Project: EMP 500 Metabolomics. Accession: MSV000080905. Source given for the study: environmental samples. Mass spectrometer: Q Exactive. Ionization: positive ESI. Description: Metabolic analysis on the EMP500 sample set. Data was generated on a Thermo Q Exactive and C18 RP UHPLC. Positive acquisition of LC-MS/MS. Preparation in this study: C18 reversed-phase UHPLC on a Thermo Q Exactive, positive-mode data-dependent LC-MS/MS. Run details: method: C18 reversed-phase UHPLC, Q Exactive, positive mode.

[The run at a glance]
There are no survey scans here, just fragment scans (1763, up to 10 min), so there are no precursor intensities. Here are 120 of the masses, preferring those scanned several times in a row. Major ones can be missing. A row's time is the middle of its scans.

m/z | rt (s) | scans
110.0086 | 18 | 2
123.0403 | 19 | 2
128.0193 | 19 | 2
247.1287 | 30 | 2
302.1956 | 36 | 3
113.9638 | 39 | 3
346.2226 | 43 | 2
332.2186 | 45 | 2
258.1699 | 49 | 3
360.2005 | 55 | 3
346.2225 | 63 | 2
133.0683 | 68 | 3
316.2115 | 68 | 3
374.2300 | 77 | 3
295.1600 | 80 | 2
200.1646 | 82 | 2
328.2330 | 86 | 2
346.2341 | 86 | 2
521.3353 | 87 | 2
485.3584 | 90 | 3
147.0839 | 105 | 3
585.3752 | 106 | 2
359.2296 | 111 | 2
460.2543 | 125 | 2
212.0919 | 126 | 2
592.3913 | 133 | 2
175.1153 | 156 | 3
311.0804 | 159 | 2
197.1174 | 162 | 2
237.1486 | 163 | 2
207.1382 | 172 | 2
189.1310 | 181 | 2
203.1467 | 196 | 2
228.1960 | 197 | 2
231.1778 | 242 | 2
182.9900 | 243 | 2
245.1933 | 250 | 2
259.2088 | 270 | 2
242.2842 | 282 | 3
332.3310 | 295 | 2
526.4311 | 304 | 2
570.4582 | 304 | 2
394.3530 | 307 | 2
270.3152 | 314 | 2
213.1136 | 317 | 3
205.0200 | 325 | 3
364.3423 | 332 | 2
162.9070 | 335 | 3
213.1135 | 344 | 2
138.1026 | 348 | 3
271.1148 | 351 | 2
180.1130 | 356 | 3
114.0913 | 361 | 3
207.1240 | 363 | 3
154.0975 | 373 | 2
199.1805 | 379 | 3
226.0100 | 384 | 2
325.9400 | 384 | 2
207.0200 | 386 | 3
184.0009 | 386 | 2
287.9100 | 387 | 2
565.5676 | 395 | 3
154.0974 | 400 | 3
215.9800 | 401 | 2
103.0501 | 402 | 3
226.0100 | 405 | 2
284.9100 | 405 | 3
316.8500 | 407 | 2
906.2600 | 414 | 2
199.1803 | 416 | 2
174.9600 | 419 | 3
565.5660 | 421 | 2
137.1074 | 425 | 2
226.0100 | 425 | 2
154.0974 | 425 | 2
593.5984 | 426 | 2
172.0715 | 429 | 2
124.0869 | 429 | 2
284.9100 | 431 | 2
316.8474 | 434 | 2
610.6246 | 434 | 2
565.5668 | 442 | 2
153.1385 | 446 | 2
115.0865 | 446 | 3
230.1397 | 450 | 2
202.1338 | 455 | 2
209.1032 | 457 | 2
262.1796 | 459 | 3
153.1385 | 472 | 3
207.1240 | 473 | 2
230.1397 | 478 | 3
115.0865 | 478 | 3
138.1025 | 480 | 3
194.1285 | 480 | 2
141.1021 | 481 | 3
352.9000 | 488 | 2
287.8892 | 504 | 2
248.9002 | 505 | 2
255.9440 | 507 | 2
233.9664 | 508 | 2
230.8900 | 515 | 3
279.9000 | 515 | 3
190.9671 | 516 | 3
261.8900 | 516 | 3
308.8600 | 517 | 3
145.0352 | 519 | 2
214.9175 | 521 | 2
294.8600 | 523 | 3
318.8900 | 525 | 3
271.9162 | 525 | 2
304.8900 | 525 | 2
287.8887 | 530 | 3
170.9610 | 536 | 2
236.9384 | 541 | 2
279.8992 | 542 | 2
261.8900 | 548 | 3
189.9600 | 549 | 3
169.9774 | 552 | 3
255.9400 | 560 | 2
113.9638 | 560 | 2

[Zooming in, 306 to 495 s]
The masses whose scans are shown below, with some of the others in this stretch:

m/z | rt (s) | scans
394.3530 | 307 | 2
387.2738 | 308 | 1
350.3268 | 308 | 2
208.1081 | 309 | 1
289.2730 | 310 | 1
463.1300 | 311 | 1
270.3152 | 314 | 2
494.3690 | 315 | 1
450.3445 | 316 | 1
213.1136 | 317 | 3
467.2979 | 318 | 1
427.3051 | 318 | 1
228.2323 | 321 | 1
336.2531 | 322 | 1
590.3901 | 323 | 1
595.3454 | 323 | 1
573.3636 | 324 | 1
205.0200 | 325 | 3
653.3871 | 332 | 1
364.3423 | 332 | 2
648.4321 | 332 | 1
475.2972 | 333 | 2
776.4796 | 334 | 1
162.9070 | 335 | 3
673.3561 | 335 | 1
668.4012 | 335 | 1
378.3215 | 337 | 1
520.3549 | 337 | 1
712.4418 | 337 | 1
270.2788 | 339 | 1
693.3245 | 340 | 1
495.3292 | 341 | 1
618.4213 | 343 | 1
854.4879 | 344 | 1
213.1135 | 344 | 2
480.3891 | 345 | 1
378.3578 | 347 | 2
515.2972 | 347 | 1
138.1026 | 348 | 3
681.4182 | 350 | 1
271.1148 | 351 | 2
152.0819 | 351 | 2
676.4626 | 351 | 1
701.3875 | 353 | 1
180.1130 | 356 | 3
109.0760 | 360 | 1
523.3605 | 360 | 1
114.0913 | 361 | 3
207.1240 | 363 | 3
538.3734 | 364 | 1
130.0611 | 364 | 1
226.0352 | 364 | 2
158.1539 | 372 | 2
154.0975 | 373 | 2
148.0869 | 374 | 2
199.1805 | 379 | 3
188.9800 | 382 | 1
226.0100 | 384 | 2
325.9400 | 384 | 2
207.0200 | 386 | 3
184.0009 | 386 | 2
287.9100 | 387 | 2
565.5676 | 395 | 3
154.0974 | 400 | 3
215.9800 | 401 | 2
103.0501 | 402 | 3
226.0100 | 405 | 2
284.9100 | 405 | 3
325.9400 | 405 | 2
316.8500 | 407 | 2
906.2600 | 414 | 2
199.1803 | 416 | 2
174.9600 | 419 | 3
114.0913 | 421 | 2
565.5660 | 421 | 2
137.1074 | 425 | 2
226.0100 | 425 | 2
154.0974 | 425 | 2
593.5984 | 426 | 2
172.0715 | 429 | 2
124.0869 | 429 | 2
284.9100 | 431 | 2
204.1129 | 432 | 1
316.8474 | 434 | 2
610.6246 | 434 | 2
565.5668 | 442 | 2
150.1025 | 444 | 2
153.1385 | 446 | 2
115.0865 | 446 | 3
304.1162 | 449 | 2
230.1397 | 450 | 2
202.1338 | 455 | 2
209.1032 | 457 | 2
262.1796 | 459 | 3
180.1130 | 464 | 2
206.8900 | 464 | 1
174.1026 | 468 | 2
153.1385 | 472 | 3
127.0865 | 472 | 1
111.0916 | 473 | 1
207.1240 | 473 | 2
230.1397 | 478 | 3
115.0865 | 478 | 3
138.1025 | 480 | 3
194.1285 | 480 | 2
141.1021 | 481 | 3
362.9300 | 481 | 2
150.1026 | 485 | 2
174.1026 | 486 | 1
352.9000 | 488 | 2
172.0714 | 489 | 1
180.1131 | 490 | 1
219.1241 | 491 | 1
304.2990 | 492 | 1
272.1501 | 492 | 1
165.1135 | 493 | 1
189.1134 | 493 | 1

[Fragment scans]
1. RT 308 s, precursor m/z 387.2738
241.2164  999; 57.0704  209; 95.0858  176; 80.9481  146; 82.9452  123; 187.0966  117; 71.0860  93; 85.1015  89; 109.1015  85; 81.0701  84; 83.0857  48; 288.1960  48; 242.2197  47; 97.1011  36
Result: Ion C21H39O6+, likely [M+H]+ of C21H38O6; structure open.
Ranked candidates for C21H38O6 [M+H]+: 0.35 6-(1-dodecanoyloxypropan-2-yloxy)-6-oxohexanoic acid, CCCCCCCCCCCC(=O)OCC(C)OC(=O)CCCCC(=O)O | 0.04 2-(2-pentadecanoyloxypropanoyloxy)propanoic acid, CCCCCCCCCCCCCCC(=O)OC(C)C(=O)OC(C)C(=O)O | 0.61 none of these
Fragment ions: 57.0704: C4H9+ | 71.0860: C5H11+ | 81.0701: C6H9+ | 83.0857: C6H11+ | 85.1015: C6H13+ | 95.0858: C7H11+ | 109.1015: C8H13+ | 187.0966: C9H15O4+ | 241.2164: C15H29O2+ loss of C6H10O4

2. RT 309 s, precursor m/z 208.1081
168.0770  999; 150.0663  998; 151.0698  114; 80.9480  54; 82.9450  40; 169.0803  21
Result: Best ion formula, uncertain: C10H14N3O2+. Another ion of the same compound would help confirm this.
Fragment ions: 150.0663: C7H8N3O+ loss of C3H6O | 168.0770: C7H10N3O2+ loss of C3H4

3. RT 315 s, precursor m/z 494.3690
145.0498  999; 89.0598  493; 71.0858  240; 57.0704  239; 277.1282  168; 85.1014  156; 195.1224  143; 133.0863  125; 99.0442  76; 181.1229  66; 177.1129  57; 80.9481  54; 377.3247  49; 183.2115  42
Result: Ion C25H52NO8+, likely [M+NH4]+ of C25H48O8; structure open.
Ranked candidates for C25H48O8 [M+NH4]+: 0.22 CCCCCCCCCCCCCOCCOCCOCCOCCOC(=O)CCC(=O)O (in silico) | 0.78 none of these
Fragment ions: 57.0704: C4H9+ | 71.0858: C5H11+ | 85.1014: C6H13+ | 89.0598: C4H9O2+ | 99.0442: C5H7O2+ | 133.0863: C6H13O3+ | 145.0498: C6H9O4+ | 177.1129: C8H17O4+ | 181.1229: C11H17O2+ | 183.2115: C13H27+ | 195.1224: C8H19O5+ | 377.3247: C21H45O5+ loss of C4H7NO3

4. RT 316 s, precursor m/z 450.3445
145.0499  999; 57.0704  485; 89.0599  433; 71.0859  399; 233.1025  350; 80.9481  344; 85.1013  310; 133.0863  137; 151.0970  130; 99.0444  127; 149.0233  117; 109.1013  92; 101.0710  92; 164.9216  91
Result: Low-mass fragments fit 133.0863 C6H13O3+, 109.1013 C8H13+, 101.0710 C4H9N2O+, 99.0444 C5H7O2+, 89.0599 C4H9O2+, 85.1013 C6H13+, 71.0859 C5H11+, 57.0704 C4H9+.

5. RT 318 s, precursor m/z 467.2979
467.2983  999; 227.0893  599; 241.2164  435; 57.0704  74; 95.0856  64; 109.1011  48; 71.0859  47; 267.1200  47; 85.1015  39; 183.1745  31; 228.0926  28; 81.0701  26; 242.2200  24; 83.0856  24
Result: Low-mass fragments fit 109.1011 C8H13+, 95.0856 C7H11+, 85.1015 C6H13+, 71.0859 C5H11+, 57.0704 C4H9+.

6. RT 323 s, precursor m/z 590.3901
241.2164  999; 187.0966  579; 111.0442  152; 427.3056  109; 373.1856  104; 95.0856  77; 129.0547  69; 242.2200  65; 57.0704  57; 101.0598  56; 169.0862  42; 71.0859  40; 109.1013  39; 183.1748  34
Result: Ion C30H56NO10+, likely [M+NH4]+ of C30H52O10; structure open. Likely class: Carboxylic acids and derivatives.
Fragment ions: 57.0704: C4H9+ | 95.0856: C7H11+ | 101.0598: C5H9O2+ | 111.0442: C6H7O2+ | 129.0547: C6H9O3+ | 169.0862: C9H13O3+ | 187.0966: C9H15O4+ | 241.2164: C15H29O2+ | 373.1856: C18H29O8+ | 427.3056: C24H43O6+ loss of C6H13NO4

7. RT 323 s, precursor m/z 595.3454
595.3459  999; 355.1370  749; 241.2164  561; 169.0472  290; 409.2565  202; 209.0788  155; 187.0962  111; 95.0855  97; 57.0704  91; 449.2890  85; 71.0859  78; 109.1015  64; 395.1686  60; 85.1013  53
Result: Elutes with scan 6, and the two masses fit one molecule, C30H52O10, as [M+NH4]+ there and [M+Na]+ here. That would make the ion C30H52NaO10+.
Fragment ions: 57.0704: C4H9+ | 71.0859: C5H11+ | 85.1013: C6H13+ | 95.0855: C7H11+ | 109.1015: C8H13+ | 169.0472: C6H10NaO4+ | 187.0962: C9H15O4+ | 209.0788: C9H14NaO4+ | 241.2164: C15H29O2+ | 355.1370: C15H24NaO8+ | 395.1686: C18H28NaO8+ | 409.2565: C21H38NaO6+ loss of C9H14O4 | 449.2890: C24H42NaO6+ loss of C6H10O4 | 595.3459: C30H52NaO10+ (precursor)

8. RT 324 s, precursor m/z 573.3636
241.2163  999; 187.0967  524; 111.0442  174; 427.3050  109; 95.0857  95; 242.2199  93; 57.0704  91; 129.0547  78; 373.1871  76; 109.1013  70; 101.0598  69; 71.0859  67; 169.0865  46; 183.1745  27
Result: Comes out with scan 6, and together they fit one molecule, C30H52O10, as [M+NH4]+ there and [M+H]+ here. The ion is then C30H53O10+.
Fragment ions: 57.0704: C4H9+ | 71.0859: C5H11+ | 95.0857: C7H11+ | 101.0598: C5H9O2+ | 109.1013: C8H13+ | 111.0442: C6H7O2+ | 129.0547: C6H9O3+ | 169.0865: C9H13O3+ | 187.0967: C9H15O4+ | 241.2163: C15H29O2+ | 373.1871: C18H29O8+ | 427.3050: C24H43O6+ loss of C6H10O4

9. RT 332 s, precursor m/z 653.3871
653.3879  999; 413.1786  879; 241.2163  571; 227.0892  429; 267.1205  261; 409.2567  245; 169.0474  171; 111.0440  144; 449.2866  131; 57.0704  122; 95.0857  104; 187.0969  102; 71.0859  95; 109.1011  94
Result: Ion C33H58NaO11+, likely [M+Na]+ of C33H58O11; structure open.
Fragment ions: 57.0704: C4H9+ | 71.0859: C5H11+ | 95.0857: C7H11+ | 109.1011: C8H13+ | 111.0440: C6H7O2+ | 169.0474: C6H10NaO4+ | 187.0969: C9H15O4+ | 227.0892: C9H16NaO5+ | 241.2163: C15H29O2+ | 267.1205: C12H20NaO5+ | 413.1786: C18H30NaO9+ | 449.2866: C24H42NaO6+ | 653.3879: C33H58NaO11+ (precursor)

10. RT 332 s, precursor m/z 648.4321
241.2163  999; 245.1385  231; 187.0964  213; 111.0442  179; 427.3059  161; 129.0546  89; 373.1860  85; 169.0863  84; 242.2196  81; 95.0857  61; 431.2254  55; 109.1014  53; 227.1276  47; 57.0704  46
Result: Elutes with scan 9, and the two masses fit one molecule, C33H58O11, as [M+Na]+ there and [M+NH4]+ here. The ion is then C33H62NO11+.
Fragment ions: 57.0704: C4H9+ | 95.0857: C7H11+ | 109.1014: C8H13+ | 111.0442: C6H7O2+ | 129.0546: C6H9O3+ | 169.0863: C9H13O3+ | 187.0964: C9H15O4+ | 227.1276: C12H19O4+ | 241.2163: C15H29O2+ | 245.1385: C12H21O5+ | 373.1860: C18H29O8+ | 427.3059: C24H43O6+

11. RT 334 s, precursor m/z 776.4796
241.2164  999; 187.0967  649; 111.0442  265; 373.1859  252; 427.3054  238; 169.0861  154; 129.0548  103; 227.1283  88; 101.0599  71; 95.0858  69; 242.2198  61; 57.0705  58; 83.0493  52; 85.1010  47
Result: Low-mass fragments fit 101.0599 C5H9O2+, 95.0858 C7H11+, 57.0705 C4H9+.

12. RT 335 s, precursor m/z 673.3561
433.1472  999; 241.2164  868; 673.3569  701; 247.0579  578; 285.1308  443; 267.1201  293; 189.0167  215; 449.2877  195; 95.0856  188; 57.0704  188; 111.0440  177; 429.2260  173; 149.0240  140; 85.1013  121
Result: Low-mass fragments fit 95.0856 C7H11+, 85.1013 C6H13+, 57.0704 C4H9+. Candidate ion formulas, none certain: C35H54NaO11+, score 0.18.

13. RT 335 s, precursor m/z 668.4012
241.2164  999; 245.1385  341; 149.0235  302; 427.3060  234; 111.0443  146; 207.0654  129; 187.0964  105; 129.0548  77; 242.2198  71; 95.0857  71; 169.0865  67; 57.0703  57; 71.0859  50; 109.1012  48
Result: Low-mass fragments fit 95.0857 C7H11+, 71.0859 C5H11+, 57.0703 C4H9+. Candidate ion formulas, none certain: C35H58NO11+, score 0.39.

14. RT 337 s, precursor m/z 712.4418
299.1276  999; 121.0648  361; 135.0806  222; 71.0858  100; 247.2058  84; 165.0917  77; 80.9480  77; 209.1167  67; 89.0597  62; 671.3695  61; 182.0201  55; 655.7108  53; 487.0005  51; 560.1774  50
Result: Low-mass fragments fit 89.0597 C4H9O2+, 71.0858 C5H11+. Candidate ion formulas, none certain: C41H62NO9+, score 0.26.

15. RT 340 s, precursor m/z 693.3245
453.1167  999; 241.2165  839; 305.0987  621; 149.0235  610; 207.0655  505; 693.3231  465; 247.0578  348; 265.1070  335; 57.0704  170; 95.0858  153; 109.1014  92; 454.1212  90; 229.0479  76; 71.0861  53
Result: Low-mass fragments fit 109.1014 C8H13+, 95.0858 C7H11+, 71.0861 C5H11+, 57.0704 C4H9+. Candidate ion formulas, none certain: C37H50NaO11+, score 0.14.

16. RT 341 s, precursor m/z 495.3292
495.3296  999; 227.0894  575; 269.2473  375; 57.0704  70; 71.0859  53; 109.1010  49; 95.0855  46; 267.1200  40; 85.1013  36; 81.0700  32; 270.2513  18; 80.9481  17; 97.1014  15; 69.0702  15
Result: Low-mass fragments fit 109.1010 C8H13+, 95.0855 C7H11+, 85.1013 C6H13+, 81.0700 C6H9+, 71.0859 C5H11+, 57.0704 C4H9+. Candidate ion formulas, none certain: C26H48NaO7+, score 0.11.

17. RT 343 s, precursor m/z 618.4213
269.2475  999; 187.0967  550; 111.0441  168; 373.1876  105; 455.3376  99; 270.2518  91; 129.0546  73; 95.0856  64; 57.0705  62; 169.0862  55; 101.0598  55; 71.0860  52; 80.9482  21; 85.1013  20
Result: Candidate ion formulas, none certain: C32H60NO10+, score 0.62. Top candidate: [M+NH4]+ of C32H56O10. Under C32H60NO10+: assigned ions: 455.3376 C26H47O6+, 373.1876 C18H29O8+, 269.2475 C17H33O2+, 187.0967 C9H15O4+, 169.0862 C9H13O3+, 129.0546 C6H9O3+, 111.0441 C6H7O2+, 101.0598 C5H9O2+, 95.0856 C7H11+, 71.0860 C5H11+, 57.0705 C4H9+.

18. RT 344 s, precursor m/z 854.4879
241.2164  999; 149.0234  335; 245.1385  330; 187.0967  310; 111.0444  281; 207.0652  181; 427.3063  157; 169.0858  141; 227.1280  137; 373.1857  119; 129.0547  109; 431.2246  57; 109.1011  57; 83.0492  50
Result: Low-mass fragments fit 111.0444 C6H7O2+, 109.1011 C8H13+.

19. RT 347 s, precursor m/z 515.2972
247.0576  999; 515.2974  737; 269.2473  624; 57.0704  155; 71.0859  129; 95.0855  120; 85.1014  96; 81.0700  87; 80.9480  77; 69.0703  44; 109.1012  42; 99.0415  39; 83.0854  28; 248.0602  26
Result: Low-mass fragments fit 95.0855 C7H11+, 85.1014 C6H13+, 81.0700 C6H9+, 71.0859 C5H11+, 57.0704 C4H9+. Candidate ion formulas, none certain: C28H44NaO7+, score 0.19.

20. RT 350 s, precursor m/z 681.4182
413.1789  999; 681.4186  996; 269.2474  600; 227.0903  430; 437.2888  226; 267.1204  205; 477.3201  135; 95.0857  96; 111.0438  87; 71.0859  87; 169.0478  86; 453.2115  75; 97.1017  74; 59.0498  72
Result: Low-mass fragments fit 97.1017 C7H13+, 95.0857 C7H11+, 71.0859 C5H11+, 59.0498 C3H7O+. Candidate ion formulas, none certain: C35H62NaO11+, score 0.12.

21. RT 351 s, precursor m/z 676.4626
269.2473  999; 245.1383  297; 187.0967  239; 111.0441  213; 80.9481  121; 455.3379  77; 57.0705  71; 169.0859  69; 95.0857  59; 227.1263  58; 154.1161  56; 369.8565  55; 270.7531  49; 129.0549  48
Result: Low-mass fragments fit 95.0857 C7H11+, 57.0705 C4H9+. Candidate ion formulas, none certain: C35H66NO11+, score 0.45.

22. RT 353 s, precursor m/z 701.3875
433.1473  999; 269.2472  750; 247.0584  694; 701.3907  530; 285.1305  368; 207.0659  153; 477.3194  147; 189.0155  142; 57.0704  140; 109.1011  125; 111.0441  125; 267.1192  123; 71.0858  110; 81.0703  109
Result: Low-mass fragments fit 109.1011 C8H13+, 81.0703 C6H9+, 71.0858 C5H11+, 57.0704 C4H9+. Candidate ion formulas, none certain: C41H51F2N4O4+, score 0.38; C38H52F3N4O5+, score 0.20.

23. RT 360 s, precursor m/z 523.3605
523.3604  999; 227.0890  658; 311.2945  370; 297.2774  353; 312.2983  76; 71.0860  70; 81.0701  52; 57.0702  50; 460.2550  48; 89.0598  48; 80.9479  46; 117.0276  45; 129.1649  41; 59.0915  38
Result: Low-mass fragments fit 89.0598 C4H9O2+, 81.0701 C6H9+, 71.0860 C5H11+, 57.0702 C4H9+.

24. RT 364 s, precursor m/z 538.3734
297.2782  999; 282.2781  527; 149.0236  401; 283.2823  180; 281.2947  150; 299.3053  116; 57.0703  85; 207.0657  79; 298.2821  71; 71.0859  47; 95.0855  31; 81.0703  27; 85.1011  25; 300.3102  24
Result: Best ion formula, uncertain: C30H52NO7+. This spectrum alone may not be enough to confirm it.
Fragment ions: 57.0703: C4H9+ | 71.0859: C5H11+ | 149.0236: C8H5O3+ | 207.0657: C11H11O4+ | 282.2781: C18H36NO+ | 297.2782: C19H37O2+

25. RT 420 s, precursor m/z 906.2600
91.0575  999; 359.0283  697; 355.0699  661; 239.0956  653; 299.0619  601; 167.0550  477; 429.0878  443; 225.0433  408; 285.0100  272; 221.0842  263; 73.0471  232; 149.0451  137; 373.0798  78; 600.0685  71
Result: Likely siloxane background ion.

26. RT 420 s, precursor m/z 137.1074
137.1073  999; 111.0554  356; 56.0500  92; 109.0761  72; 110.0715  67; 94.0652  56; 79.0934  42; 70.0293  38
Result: The ion is C8H13N2+.

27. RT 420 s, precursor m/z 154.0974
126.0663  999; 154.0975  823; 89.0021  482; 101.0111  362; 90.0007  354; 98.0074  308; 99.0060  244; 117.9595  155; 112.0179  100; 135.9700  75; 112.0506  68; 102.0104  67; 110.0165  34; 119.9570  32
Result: Ion C7H12N3O+, likely [M+H]+ of C7H11N3O; structure open. Much of the strong signal is not assigned to this ion.

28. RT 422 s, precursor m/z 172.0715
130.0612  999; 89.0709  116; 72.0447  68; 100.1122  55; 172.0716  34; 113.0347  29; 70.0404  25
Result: Ion C6H10N3O3+, likely [M+H]+ of C6H9N3O3; structure open. This scan alone may not settle the call.
Ranked candidates for C6H9N3O3 [M+H]+: 0.08 CC(=O)NC1CNC(=O)NC1=O (in silico) | 0.08 N-(4-methyl-2,5-dioxoimidazolidin-4-yl)acetamide, CC(=O)NC1(C)NC(=O)NC1=O | 0.06 N-[(2,5-dioxoimidazolidin-4-yl)methyl]acetamide, CC(=O)NCC1NC(=O)NC1=O | 0.04 N-(3-methyl-2,5-dioxoimidazolidin-4-yl)acetamide, CC(=O)NC1C(=O)NC(=O)N1C | 0.74 none of these
Fragment ions: 72.0447: C3H6NO+ loss of C3H4N2O2 | 89.0709: C3H9N2O+ loss of C3HNO2 | 130.0612: C4H8N3O2+ loss of C2H2O | 172.0716: C6H10N3O3+ (precursor)

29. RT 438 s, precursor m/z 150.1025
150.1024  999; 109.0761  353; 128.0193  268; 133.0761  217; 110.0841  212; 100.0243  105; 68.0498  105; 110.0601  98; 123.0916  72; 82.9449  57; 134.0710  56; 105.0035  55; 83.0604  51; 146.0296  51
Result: The ion is C8H12N3+.
Fragment ions: 68.0498: C4H6N+ loss of C4H6N2 | 83.0604: C4H7N2+ loss of C4H5N | 109.0761: C6H9N2+ loss of C2H3N | 123.0916: C7H11N2+ loss of HCN | 133.0761: C8H9N2+ loss of NH3 | 134.0710: C7H8N3+ loss of CH4 | 150.1024: C8H12N3+ (precursor)

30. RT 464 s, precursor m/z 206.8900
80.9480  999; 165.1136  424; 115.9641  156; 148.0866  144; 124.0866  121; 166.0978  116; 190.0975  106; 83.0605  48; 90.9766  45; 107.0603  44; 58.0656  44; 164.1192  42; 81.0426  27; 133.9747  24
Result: No annotation.

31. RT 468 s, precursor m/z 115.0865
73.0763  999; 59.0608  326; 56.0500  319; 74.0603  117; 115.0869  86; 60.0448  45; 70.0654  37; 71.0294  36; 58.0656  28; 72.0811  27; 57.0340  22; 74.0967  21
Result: Ion C5H11N2O+, likely [M+H]+ of C5H10N2O; structure open.
Ranked candidates for C5H10N2O [M+H]+: 0.11 N-(1-aminopropylidene)acetamide, CCC(N)=NC(C)=O | 0.05 N-ethanimidoyl-N-methylacetamide, CC(=N)N(C)C(C)=O | 0.84 none of these
Fragment ions: 56.0500: C3H6N+ loss of C2H5NO | 59.0608: C2H7N2+ loss of C3H4O | 60.0448: C2H6NO+ loss of C3H5N | 73.0763: C3H9N2+ loss of C2H2O | 74.0603: C3H8NO+ loss of C2H3N | 115.0869: C5H11N2O+ (precursor)

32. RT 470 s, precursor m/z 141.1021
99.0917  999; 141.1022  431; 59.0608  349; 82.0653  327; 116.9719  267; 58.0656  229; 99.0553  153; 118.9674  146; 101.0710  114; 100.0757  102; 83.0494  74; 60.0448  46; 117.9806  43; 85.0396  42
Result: Ion C7H13N2O+, likely [M+H]+ of C7H12N2O; structure open.
Fragment ions: 58.0656: C3H8N+ loss of C4H5NO | 59.0608: C2H7N2+ loss of C5H6O | 60.0448: C2H6NO+ loss of C5H7N | 82.0653: C5H8N+ loss of C2H5NO | 83.0494: C5H7O+ loss of C2H6N2 | 85.0396: C3H5N2O+ loss of C4H8 | 99.0553: C4H7N2O+ loss of C3H6 | 99.0917: C5H11N2+ loss of C2H2O | 100.0757: C5H10NO+ loss of C2H3N | 101.0710: C4H9N2O+ loss of C3H4 | 141.1022: C7H13N2O+ (precursor)

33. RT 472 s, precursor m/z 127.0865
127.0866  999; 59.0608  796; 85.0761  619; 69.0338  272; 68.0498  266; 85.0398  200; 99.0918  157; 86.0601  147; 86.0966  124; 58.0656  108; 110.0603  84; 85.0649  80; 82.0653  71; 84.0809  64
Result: Ion C6H11N2O+, likely [M+H]+ of C6H10N2O; structure open.
Ranked candidates for C6H10N2O [M+H]+: 0.45 2,4-dimethyl-4,5-dihydro-1H-pyrimidin-6-one, CC1=NC(C)CC(=O)N1 | 0.06 2-methyl-1,4,5,6-tetrahydro-1,3-diazepin-7-one, CC1=NCCCC(=O)N1 | 0.49 none of these
Fragment ions: 58.0656: C3H8N+ loss of C3H3NO | 59.0608: C2H7N2+ loss of C4H4O | 68.0498: C4H6N+ loss of C2H5NO | 69.0338: C4H5O+ loss of C2H6N2 | 82.0653: C5H8N+ loss of CH3NO | 84.0809: C5H10N+ loss of HNCO | 85.0398: C3H5N2O+ loss of C3H6 | 85.0649: C5H9O+ loss of CH2N2 | 85.0761: C4H9N2+ loss of C2H2O | 86.0601: C4H8NO+ loss of C2H3N | 99.0918: C5H11N2+ loss of CO | 110.0603: C6H8NO+ loss of NH3 | 127.0866: C6H11N2O+ (precursor)

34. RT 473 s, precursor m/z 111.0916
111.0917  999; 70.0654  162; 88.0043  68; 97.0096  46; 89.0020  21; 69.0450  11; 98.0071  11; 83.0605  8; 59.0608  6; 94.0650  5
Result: The ion is C6H11N2+.
Fragment ions: 69.0450: C3H5N2+ loss of C3H6 | 70.0654: C4H8N+ loss of C2H3N | 83.0605: C4H7N2+ loss of C2H4 | 111.0917: C6H11N2+ (precursor)

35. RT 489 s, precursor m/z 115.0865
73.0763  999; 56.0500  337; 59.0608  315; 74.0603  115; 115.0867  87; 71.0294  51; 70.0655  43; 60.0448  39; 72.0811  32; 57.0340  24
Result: Ion C5H11N2O+, likely [M+H]+ of C5H10N2O; structure open.
Ranked candidates for C5H10N2O [M+H]+: 0.11 N-(1-aminopropylidene)acetamide, CCC(N)=NC(C)=O | 0.05 N-ethanimidoyl-N-methylacetamide, CC(=N)N(C)C(C)=O | 0.84 none of these
Fragment ions: 56.0500: C3H6N+ loss of C2H5NO | 59.0608: C2H7N2+ loss of C3H4O | 70.0655: C4H8N+ loss of CH3NO | 73.0763: C3H9N2+ loss of C2H2O | 74.0603: C3H8NO+ loss of C2H3N | 115.0867: C5H11N2O+ (precursor)

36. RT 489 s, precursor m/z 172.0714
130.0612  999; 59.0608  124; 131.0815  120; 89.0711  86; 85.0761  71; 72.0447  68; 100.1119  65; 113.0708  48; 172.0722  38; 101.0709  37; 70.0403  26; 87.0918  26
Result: Ion C6H10N3O3+, likely [M+H]+ of C6H9N3O3; structure open.
Ranked candidates for C6H9N3O3 [M+H]+: 0.09 CC(=O)NC1CNC(=O)NC1=O (in silico) | 0.08 N-(4-methyl-2,5-dioxoimidazolidin-4-yl)acetamide, CC(=O)NC1(C)NC(=O)NC1=O | 0.07 N-[(2,5-dioxoimidazolidin-4-yl)methyl]acetamide, CC(=O)NCC1NC(=O)NC1=O | 0.05 N-(3-methyl-2,5-dioxoimidazolidin-4-yl)acetamide, CC(=O)NC1C(=O)NC(=O)N1C | 0.71 none of these
Fragment ions: 59.0608: C2H7N2+ loss of C4H3NO3 | 72.0447: C3H6NO+ loss of C3H4N2O2 | 85.0761: C4H9N2+ loss of C2HNO3 | 89.0711: C3H9N2O+ loss of C3HNO2 | 113.0708: C5H9N2O+ loss of CHNO2 | 130.0612: C4H8N3O2+ loss of C2H2O | 172.0722: C6H10N3O3+ (precursor)

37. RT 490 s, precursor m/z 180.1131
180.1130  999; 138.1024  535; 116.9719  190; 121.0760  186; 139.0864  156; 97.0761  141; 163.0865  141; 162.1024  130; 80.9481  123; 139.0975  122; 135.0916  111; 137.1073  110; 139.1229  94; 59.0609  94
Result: The ion is C9H14N3O+.
Fragment ions: 59.0609: C2H7N2+ loss of C7H7NO | 97.0761: C5H9N2+ loss of C4H5NO | 121.0760: C7H9N2+ loss of C2H5NO | 135.0916: C8H11N2+ loss of CH3NO | 137.1073: C8H13N2+ loss of HNCO | 138.1024: C7H12N3+ loss of C2H2O | 139.0864: C7H11N2O+ loss of C2H3N | 162.1024: C9H12N3+ loss of H2O | 163.0865: C9H11N2O+ loss of NH3 | 180.1130: C9H14N3O+ (precursor)

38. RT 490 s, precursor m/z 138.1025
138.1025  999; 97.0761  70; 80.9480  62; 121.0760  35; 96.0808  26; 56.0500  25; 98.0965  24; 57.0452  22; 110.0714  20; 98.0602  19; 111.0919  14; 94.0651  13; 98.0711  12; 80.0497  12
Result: The ion is C7H12N3+.
Fragment ions: 56.0500: C3H6N+ loss of C4H6N2 | 57.0452: C2H5N2+ loss of C5H7N | 80.0497: C5H6N+ loss of C2H6N2 | 94.0651: C6H8N+ loss of CH4N2 | 96.0808: C6H10N+ loss of CH2N2 | 97.0761: C5H9N2+ loss of C2H3N | 98.0711: C4H8N3+ loss of C3H4 | 98.0965: C6H12N+ loss of CN2 | 110.0714: C5H8N3+ loss of C2H4 | 111.0919: C6H11N2+ loss of HCN | 121.0760: C7H9N2+ loss of NH3 | 138.1025: C7H12N3+ (precursor)

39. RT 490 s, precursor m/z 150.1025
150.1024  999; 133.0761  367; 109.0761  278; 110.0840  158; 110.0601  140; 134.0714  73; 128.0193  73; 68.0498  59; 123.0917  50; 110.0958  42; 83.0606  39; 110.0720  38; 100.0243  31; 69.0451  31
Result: The ion is C8H12N3+.
Fragment ions: 68.0498: C4H6N+ loss of C4H6N2 | 69.0451: C3H5N2+ loss of C5H7N | 83.0606: C4H7N2+ loss of C4H5N | 109.0761: C6H9N2+ loss of C2H3N | 110.0720: C5H8N3+ loss of C3H4 | 110.0958: C7H12N+ loss of CN2 | 123.0917: C7H11N2+ loss of HCN | 133.0761: C8H9N2+ loss of NH3 | 134.0714: C7H8N3+ loss of CH4 | 150.1024: C8H12N3+ (precursor)

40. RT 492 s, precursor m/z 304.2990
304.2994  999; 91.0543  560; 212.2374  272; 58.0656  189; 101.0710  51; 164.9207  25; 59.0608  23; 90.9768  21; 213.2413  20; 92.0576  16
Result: Benzododecinium, CCCCCCCCCCCC[N+](C)(C)Cc1ccccc1 or a close isomer (C21H38N, [M]+).
Ranked candidates for C21H38N [M]+: 0.48 Benzododecinium, CCCCCCCCCCCC[N+](C)(C)Cc1ccccc1 | 0.52 none of these
Fragment ions: 58.0656: C3H8N+ | 91.0543: C7H7+ | 212.2374: C14H30N+ loss of C7H8 | 304.2994: C21H38N+ (precursor)

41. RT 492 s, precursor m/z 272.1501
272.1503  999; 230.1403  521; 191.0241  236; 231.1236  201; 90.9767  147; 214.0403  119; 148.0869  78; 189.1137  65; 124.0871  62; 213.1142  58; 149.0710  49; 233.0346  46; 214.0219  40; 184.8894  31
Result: The ion is C14H18N5O+. Another ion of the same compound would help confirm this.
Fragment ions: 124.0871: C6H10N3+ loss of C8H8N2O | 148.0869: C8H10N3+ loss of C6H8N2O | 149.0710: C8H9N2O+ loss of C6H9N3 | 189.1137: C10H13N4+ loss of C4H5NO | 213.1142: C12H13N4+ loss of C2H5NO | 230.1403: C12H16N5+ loss of C2H2O | 231.1236: C12H15N4O+ loss of C2H3N | 272.1503: C14H18N5O+ (precursor)

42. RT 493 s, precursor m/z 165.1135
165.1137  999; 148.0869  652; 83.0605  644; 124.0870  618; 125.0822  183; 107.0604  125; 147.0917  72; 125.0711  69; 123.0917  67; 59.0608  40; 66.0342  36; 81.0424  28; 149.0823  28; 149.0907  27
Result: The ion is C8H13N4+.
Fragment ions: 59.0608: C2H7N2+ loss of C6H6N2 | 66.0342: C4H4N+ loss of C4H9N3 | 83.0605: C4H7N2+ loss of C4H6N2 | 107.0604: C6H7N2+ loss of C2H6N2 | 123.0917: C7H11N2+ loss of CH2N2 | 124.0870: C6H10N3+ loss of C2H3N | 125.0822: C5H9N4+ loss of C3H4 | 148.0869: C8H10N3+ loss of NH3 | 149.0823: C7H9N4+ loss of CH4 | 165.1137: C8H13N4+ (precursor)

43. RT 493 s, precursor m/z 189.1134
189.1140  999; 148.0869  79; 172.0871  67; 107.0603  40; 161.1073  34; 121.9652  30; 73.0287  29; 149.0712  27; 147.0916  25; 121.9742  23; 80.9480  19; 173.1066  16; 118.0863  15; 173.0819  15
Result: The ion is C10H13N4+.
Fragment ions: 107.0603: C6H7N2+ loss of C4H6N2 | 147.0916: C9H11N2+ loss of CH2N2 | 148.0869: C8H10N3+ loss of C2H3N | 172.0871: C10H10N3+ loss of NH3 | 173.0819: C9H9N4+ loss of CH4 | 189.1140: C10H13N4+ (precursor)

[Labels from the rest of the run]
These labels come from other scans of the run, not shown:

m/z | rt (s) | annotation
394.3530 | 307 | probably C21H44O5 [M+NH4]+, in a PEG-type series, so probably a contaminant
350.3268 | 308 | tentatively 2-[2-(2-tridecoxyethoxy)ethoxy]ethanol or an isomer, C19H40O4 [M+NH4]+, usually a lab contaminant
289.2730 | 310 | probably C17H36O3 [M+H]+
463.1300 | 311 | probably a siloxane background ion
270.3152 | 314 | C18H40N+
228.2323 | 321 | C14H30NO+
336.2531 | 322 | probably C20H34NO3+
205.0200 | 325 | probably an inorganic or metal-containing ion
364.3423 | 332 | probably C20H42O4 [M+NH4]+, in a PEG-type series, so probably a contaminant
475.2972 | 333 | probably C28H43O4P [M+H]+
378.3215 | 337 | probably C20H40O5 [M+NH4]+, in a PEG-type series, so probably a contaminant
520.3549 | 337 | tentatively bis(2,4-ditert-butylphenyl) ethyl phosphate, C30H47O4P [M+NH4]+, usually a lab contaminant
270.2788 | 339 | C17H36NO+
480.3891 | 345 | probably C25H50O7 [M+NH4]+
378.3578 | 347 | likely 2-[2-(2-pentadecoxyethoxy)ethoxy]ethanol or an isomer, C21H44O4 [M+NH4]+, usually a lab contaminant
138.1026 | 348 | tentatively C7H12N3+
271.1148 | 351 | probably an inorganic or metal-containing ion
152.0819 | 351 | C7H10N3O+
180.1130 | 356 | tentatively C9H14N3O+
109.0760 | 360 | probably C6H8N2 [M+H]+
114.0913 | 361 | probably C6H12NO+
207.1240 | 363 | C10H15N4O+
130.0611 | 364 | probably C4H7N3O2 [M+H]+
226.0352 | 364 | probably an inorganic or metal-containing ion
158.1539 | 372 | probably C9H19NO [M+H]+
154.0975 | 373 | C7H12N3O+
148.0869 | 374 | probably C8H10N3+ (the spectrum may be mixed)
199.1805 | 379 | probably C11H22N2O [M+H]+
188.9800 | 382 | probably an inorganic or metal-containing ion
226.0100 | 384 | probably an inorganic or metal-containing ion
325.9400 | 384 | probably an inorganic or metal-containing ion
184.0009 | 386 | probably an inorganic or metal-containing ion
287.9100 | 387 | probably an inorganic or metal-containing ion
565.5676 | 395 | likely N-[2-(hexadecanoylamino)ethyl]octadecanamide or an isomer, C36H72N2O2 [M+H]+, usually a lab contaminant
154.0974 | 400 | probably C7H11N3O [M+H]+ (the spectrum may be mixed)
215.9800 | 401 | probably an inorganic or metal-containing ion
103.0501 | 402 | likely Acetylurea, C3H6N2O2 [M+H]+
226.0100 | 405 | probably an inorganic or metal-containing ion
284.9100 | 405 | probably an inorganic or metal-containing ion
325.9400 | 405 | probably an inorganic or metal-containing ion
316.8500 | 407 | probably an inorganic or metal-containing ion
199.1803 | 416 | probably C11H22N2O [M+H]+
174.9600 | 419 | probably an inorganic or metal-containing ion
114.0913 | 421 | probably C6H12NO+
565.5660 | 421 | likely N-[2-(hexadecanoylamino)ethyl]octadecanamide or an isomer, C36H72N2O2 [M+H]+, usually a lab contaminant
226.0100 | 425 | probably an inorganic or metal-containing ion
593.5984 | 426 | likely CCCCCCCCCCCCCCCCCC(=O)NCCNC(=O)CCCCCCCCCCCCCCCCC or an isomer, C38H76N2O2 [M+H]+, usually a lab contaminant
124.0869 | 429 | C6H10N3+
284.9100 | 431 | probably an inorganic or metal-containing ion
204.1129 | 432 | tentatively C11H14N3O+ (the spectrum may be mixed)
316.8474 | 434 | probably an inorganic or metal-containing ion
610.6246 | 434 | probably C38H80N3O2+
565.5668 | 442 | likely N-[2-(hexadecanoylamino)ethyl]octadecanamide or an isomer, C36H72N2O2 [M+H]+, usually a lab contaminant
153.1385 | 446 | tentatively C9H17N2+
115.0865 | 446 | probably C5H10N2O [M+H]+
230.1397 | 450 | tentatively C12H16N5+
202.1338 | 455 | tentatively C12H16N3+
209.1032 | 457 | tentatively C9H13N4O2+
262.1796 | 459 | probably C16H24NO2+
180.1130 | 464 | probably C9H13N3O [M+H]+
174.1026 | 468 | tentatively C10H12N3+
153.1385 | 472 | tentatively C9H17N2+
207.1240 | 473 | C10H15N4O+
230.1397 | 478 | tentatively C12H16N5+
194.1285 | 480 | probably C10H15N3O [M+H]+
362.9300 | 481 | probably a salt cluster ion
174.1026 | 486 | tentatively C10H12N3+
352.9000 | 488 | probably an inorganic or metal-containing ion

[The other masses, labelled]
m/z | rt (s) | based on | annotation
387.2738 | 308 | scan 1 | probably C21H38O6 [M+H]+
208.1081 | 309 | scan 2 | tentatively C10H14N3O2+
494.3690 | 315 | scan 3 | probably C25H48O8 [M+NH4]+
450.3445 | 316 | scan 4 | unknown
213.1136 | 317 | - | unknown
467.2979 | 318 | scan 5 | unknown
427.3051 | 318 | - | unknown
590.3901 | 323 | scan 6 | probably C30H52O10 [M+NH4]+
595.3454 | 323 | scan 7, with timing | probably [M+Na]+ of the molecule that gives 590.3901 (C30H52O10)
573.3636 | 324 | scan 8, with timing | probably [M+H]+ of the molecule that gives 590.3901 (C30H52O10)
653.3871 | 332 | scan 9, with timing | probably [M+Na]+ of the molecule that gives 648.4321 (C33H58O11)
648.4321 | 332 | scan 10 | probably C33H58O11 [M+NH4]+
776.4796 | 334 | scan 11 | unknown
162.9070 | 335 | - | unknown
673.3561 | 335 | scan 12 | unknown
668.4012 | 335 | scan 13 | unknown
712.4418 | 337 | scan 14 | unknown
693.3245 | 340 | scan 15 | unknown
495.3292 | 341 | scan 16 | unknown
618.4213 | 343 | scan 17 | unknown
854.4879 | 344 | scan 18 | unknown
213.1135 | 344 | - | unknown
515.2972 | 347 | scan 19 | unknown
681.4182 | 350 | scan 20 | unknown
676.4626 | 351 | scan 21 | unknown
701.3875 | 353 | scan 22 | unknown
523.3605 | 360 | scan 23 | unknown
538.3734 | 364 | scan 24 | tentatively C30H52NO7+
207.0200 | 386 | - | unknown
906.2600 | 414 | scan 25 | probably a siloxane background ion
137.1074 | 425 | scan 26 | probably C8H13N2+
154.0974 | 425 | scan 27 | probably C7H11N3O [M+H]+ (the spectrum may be mixed)
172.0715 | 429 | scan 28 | probably C6H9N3O3 [M+H]+
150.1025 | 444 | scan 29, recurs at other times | C8H12N3+ (perhaps background, or a peak's tail)
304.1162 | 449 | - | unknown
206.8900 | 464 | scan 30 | unknown
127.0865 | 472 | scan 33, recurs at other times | probably C6H10N2O [M+H]+ (perhaps background, or a peak's tail)
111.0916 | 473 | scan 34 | C6H11N2+
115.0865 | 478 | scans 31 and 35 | probably C5H10N2O [M+H]+
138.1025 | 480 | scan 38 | C7H12N3+
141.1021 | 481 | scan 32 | probably C7H12N2O [M+H]+
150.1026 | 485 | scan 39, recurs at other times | C8H12N3+ (perhaps background, or a peak's tail)
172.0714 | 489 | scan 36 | probably C6H9N3O3 [M+H]+
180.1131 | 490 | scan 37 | C9H14N3O+
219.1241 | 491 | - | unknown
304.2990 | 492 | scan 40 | Benzododecinium or an isomer, C21H38N [M]+, usually a lab contaminant
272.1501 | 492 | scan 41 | probably C14H18N5O+
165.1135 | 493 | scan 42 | C8H13N4+
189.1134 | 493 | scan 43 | C10H13N4+

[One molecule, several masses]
- At 323 s, 3 masses probably come from one molecule, C30H52O10: 590.3901 [M+NH4]+, 573.3636 [M+H]+ and 595.3454 [M+Na]+.
- At 332 s, 2 masses probably come from one molecule, C33H58O11: 648.4321 [M+NH4]+ and 653.3871 [M+Na]+.